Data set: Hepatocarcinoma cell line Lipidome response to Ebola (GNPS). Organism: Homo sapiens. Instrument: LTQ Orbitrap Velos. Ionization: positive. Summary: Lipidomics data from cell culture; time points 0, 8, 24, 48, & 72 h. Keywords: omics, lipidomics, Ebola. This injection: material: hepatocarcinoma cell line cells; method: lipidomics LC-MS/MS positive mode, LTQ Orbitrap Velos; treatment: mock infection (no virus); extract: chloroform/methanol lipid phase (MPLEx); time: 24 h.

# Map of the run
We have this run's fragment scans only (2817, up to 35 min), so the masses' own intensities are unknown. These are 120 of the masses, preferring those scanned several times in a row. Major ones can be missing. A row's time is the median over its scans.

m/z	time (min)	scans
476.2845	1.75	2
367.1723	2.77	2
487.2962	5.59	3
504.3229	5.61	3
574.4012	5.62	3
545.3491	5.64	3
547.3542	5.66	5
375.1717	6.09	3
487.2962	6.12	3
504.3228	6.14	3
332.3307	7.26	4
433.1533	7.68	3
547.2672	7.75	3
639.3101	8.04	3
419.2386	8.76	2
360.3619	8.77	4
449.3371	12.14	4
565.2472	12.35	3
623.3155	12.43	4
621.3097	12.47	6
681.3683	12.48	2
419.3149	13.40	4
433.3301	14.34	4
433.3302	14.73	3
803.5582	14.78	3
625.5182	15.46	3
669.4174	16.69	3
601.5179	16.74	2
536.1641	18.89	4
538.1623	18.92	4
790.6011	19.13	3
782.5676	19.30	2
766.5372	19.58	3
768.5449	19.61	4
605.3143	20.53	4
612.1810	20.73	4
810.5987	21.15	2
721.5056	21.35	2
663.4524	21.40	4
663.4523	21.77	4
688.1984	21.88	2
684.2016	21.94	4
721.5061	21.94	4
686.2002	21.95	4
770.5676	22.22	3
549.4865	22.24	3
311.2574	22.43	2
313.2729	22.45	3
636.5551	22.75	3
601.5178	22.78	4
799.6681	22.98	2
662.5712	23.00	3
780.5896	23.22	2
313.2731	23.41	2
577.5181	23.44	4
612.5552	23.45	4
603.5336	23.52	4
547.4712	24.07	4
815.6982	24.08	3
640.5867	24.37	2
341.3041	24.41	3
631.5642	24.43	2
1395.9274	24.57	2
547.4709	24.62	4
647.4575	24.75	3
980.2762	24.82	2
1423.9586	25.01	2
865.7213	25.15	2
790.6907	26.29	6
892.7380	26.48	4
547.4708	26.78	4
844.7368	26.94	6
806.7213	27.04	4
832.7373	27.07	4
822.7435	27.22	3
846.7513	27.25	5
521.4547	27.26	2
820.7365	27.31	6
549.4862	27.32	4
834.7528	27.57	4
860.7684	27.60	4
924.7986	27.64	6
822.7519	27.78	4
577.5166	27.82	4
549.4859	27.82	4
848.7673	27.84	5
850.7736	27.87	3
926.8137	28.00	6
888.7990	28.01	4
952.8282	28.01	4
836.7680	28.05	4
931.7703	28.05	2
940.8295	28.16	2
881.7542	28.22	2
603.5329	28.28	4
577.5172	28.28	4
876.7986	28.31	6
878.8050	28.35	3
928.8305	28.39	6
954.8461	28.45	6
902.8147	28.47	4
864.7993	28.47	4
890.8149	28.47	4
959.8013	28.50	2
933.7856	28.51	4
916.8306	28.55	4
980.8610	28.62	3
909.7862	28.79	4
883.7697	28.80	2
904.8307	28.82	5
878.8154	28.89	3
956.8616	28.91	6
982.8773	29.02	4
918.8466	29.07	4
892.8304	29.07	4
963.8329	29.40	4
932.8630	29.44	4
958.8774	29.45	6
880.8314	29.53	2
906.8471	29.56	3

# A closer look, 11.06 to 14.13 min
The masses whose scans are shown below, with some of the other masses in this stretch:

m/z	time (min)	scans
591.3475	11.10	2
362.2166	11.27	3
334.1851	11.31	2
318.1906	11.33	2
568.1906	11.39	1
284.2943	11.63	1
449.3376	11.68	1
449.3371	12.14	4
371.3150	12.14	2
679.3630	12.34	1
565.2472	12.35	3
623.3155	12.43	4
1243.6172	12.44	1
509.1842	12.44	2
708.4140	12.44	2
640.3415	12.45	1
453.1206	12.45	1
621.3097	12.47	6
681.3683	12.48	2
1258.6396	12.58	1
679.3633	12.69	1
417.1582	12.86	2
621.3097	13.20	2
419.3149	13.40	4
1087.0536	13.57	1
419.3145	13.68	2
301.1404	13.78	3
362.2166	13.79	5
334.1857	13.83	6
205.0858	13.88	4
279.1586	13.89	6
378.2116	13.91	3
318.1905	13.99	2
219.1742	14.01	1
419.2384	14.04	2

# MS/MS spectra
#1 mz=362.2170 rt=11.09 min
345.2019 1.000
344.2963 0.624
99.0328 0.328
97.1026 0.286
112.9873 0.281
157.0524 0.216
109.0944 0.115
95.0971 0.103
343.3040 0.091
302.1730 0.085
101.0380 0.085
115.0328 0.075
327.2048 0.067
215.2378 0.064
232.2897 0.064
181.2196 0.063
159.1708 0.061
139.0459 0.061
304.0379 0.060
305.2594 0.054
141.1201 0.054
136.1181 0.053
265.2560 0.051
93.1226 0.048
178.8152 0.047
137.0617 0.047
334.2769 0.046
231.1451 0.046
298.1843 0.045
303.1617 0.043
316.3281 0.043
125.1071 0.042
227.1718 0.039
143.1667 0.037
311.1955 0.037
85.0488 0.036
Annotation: Ion formula C17H32NO7+; adduct and structure open. This scan alone may not settle the call. Some main peaks are unassigned, so the spectrum may be mixed.

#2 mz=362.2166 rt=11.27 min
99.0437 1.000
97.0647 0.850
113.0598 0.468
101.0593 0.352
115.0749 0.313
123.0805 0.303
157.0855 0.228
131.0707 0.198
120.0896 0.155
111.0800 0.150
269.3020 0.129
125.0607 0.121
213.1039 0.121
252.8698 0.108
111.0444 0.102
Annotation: C17H32NO7+; most likely C17H28O7 as [M+NH4]+. No structure assigned. Confidence 0.78.
Peak assignments:
97.0647 C6H9O+
99.0437 C5H7O2+
101.0593 C5H9O2+
111.0444 C6H7O2+
111.0800 C7H11O+
113.0598 C6H9O2+
115.0749 C6H11O2+
123.0805 C8H11O+
125.0607 C7H9O2+
131.0707 C6H11O3+
157.0855 C8H13O3+

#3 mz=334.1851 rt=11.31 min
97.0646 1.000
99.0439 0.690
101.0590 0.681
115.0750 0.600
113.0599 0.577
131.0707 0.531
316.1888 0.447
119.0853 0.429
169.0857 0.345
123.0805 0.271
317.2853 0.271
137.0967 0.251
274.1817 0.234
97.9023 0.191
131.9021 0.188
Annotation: Best ion formula, uncertain: C15H28NO7+. This scan alone may not settle the call. Confidence 0.74.
Peak assignments:
97.0646 C6H9O+
99.0439 C5H7O2+
101.0590 C5H9O2+
113.0599 C6H9O2+
115.0750 C6H11O2+
119.0853 C9H11+
123.0805 C8H11O+
131.0707 C6H11O3+
137.0967 C9H13O+ loss of C6H15NO6
169.0857 C9H13O3+ loss of C6H15NO4

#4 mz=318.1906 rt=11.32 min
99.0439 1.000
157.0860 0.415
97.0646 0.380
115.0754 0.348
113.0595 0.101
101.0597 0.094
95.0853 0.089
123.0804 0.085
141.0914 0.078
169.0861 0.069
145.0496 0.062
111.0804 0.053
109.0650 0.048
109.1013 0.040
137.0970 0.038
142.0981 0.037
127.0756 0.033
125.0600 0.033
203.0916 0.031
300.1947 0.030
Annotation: C15H28NO6+; most likely C15H24O6 as [M+NH4]+. No structure assigned. Confidence 0.87.
Peak assignments:
95.0853 C7H11+
97.0646 C6H9O+
99.0439 C5H7O2+
101.0597 C5H9O2+
109.0650 C7H9O+
111.0804 C7H11O+
113.0595 C6H9O2+
115.0754 C6H11O2+
123.0804 C8H11O+ loss of C7H17NO5
141.0914 C8H13O2+ loss of C7H15NO4
145.0496 C6H9O4+ loss of C9H19NO2
157.0860 C8H13O3+ loss of C7H15NO3
169.0861 C9H13O3+ loss of C6H15NO3
Structure candidates for C15H24O6 [M+NH4]+, most likely first:
11% CC=COC1C(C2COC(C)(C)O2)OC2OC(C)(C)OC21
89% other

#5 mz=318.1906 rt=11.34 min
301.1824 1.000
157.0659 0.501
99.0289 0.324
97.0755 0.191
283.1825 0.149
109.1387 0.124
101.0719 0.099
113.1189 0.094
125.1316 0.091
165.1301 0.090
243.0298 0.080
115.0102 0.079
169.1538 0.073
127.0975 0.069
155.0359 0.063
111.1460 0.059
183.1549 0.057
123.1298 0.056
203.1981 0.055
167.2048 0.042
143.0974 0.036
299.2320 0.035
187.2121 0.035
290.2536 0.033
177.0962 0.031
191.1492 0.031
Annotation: Ion formula C15H28NO6+; adduct and structure open. This scan alone may not settle the call. Some main peaks are unassigned, so the spectrum may be mixed.

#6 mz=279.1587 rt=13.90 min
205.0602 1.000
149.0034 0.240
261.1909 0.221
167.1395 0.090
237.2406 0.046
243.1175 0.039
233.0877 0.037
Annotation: Best ion formula, uncertain: C16H23O4+. This scan alone may not settle the call. Some main peaks are unassigned, so the spectrum may be mixed.

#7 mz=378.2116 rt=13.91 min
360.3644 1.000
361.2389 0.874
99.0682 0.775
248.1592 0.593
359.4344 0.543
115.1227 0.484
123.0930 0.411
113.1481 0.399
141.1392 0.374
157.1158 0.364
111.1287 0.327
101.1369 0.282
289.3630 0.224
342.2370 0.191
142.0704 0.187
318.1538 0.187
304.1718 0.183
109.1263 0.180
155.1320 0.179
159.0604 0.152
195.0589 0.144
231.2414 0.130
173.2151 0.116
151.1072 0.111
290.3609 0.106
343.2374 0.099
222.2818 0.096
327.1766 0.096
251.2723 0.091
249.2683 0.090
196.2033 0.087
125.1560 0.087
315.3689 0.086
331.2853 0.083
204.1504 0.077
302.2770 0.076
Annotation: Small ions: 151.1072 C5H15N2O3+, 115.1227 C6H15N2+.

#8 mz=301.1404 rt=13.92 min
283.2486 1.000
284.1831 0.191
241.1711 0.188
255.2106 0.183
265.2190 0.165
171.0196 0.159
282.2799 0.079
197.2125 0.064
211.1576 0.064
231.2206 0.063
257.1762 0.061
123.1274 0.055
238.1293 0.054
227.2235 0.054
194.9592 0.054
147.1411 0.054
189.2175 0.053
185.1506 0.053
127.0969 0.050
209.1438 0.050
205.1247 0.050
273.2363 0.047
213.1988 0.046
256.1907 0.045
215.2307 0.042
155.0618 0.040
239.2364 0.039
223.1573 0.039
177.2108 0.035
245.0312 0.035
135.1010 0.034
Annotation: Best ion formula, uncertain: C16H22NaO4+. This scan alone may not settle the call. Some main peaks are unassigned, so the spectrum may be mixed.

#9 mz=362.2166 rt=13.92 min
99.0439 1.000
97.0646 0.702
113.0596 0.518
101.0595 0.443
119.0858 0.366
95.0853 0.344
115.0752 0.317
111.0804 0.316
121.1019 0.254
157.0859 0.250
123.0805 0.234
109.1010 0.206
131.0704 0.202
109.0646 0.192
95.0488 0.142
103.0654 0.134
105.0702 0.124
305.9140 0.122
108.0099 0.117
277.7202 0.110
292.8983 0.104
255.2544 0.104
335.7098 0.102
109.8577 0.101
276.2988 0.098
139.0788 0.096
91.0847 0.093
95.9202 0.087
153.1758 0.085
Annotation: Best ion formula, uncertain: C17H32NO7+. Confidence 0.59.
Peak assignments:
95.0488 C6H7O+
95.0853 C7H11+
97.0646 C6H9O+
99.0439 C5H7O2+
101.0595 C5H9O2+
105.0702 C8H9+
109.0646 C7H9O+
109.1010 C8H13+
111.0804 C7H11O+
113.0596 C6H9O2+
115.0752 C6H11O2+
119.0858 C9H11+
121.1019 C9H13+
123.0805 C8H11O+
131.0704 C6H11O3+
157.0859 C8H13O3+

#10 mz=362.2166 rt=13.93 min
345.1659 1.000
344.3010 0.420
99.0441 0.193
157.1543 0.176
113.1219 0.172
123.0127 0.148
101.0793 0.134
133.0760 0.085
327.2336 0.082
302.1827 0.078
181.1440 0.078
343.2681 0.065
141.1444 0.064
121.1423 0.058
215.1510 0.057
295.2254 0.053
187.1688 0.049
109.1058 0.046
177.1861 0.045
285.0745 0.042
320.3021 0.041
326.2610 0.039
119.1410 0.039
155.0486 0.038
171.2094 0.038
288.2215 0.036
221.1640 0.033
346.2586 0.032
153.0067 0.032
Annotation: Ion formula C17H32NO7+; adduct and structure open. This scan alone may not settle the call. Some main peaks are unassigned, so the spectrum may be mixed.

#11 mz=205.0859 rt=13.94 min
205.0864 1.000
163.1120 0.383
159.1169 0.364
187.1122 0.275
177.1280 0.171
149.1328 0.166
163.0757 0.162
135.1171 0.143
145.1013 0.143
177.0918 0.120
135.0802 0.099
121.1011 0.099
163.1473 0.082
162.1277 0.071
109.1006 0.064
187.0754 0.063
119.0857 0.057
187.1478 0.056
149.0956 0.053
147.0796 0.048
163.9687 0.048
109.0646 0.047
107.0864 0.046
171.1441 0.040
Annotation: Best ion formula, uncertain: C12H13O3+. This scan alone may not settle the call.

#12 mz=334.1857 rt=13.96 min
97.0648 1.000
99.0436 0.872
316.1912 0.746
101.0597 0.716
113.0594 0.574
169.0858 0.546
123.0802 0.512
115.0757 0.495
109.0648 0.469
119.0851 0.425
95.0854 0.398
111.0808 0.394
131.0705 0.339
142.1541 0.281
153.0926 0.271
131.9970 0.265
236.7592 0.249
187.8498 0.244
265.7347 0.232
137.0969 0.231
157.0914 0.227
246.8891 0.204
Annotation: Best ion formula, uncertain: C15H28NO7+. The call may need more than this one scan. Confidence 0.78.
Peak assignments:
95.0854 C7H11+
97.0648 C6H9O+
99.0436 C5H7O2+
101.0597 C5H9O2+
109.0648 C7H9O+
111.0808 C7H11O+
113.0594 C6H9O2+
115.0757 C6H11O2+
119.0851 C9H11+
123.0802 C8H11O+
131.0705 C6H11O3+
137.0969 C9H13O+ loss of C6H15NO6
169.0858 C9H13O3+ loss of C6H15NO4

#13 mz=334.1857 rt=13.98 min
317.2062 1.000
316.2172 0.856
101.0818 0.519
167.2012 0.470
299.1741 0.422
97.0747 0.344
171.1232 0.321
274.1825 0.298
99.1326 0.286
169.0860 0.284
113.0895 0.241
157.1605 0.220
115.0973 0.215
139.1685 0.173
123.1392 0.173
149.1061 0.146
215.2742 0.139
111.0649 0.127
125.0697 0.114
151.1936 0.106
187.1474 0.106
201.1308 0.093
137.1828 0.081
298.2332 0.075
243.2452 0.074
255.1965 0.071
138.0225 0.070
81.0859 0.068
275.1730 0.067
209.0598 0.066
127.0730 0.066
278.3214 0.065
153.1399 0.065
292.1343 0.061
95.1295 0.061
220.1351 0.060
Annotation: Small ions: 169.0860 C9H13O3+, 115.0973 C4H11N4+, 101.0818 C3H9N4+.

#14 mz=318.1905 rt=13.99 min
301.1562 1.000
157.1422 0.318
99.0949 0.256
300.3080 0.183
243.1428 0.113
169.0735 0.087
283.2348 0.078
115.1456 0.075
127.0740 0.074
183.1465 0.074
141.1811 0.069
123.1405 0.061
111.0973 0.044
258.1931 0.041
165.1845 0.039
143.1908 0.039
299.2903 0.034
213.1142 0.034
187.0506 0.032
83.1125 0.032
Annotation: Ion formula C15H28NO6+; adduct and structure open. This scan alone may not settle the call. Some main peaks are unassigned, so the spectrum may be mixed.

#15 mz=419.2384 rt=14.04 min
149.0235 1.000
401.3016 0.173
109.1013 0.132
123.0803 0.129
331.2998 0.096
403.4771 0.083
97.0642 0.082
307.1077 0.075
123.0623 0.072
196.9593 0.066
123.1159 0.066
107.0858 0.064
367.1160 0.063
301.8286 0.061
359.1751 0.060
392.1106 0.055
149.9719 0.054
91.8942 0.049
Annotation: Small ions: 123.0803 C8H11O+, 109.1013 C8H13+, 107.0858 C8H11+.

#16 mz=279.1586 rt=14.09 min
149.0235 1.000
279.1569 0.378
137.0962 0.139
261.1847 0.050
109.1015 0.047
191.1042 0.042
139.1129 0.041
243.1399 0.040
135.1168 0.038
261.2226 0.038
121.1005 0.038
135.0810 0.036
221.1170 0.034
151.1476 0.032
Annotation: C16H23O4+; most likely C16H22O4 as [M+H]+. No structure assigned. Confidence 0.94.
Peak assignments:
109.1015 C8H13+ loss of C8H10O4
137.0962 C9H13O+ loss of C7H10O3
149.0235 C8H5O3+ loss of C8H18O
279.1569 C16H23O4+ precursor

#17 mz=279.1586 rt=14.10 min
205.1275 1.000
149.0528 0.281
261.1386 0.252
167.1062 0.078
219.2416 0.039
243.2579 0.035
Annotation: Ion formula C16H23O4+; adduct and structure open. This scan alone may not settle the call. Some main peaks are unassigned, so the spectrum may be mixed.

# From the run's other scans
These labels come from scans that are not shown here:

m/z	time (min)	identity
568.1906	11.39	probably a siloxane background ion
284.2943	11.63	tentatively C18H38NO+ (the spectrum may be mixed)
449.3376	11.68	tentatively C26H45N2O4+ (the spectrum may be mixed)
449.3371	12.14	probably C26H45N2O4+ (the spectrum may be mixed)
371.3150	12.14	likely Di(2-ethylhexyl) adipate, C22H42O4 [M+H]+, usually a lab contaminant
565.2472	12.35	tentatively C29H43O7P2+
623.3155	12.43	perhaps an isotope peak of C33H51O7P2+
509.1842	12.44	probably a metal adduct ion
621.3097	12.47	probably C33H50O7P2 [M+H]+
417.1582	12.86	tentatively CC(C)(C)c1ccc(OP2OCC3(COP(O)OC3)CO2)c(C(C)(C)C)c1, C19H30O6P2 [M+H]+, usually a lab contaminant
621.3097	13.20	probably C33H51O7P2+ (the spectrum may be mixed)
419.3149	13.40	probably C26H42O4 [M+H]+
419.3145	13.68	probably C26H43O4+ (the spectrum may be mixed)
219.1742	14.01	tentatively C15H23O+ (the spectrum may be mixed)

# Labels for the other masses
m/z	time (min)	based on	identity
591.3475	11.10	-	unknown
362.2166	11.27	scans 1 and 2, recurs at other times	probably C17H28O7 [M+NH4]+ (perhaps background, or a peak's tail)
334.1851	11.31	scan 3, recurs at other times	tentatively C15H28NO7+ (perhaps background, or a peak's tail)
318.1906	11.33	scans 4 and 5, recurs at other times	probably C15H24O6 [M+NH4]+ (perhaps background, or a peak's tail)
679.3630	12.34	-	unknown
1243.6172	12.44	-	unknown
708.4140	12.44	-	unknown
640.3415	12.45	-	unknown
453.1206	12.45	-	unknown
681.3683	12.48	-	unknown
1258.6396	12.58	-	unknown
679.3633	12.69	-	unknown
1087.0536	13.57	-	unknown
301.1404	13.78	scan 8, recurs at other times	tentatively C16H22NaO4+ (the spectrum may be mixed) (perhaps background, or a peak's tail)
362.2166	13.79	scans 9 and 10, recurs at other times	tentatively C17H32NO7+ (perhaps background, or a peak's tail)
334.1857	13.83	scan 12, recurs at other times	tentatively C15H28NO7+ (perhaps background, or a peak's tail)
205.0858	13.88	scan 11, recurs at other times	tentatively C12H13O3+ (perhaps background, or a peak's tail)
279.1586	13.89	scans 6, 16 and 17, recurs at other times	probably C16H22O4 [M+H]+ (perhaps background, or a peak's tail)
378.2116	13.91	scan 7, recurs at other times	unknown (perhaps background, or a peak's tail)
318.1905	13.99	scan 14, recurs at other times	probably C15H28NO6+ (the spectrum may be mixed) (perhaps background, or a peak's tail)
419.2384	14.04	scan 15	unknown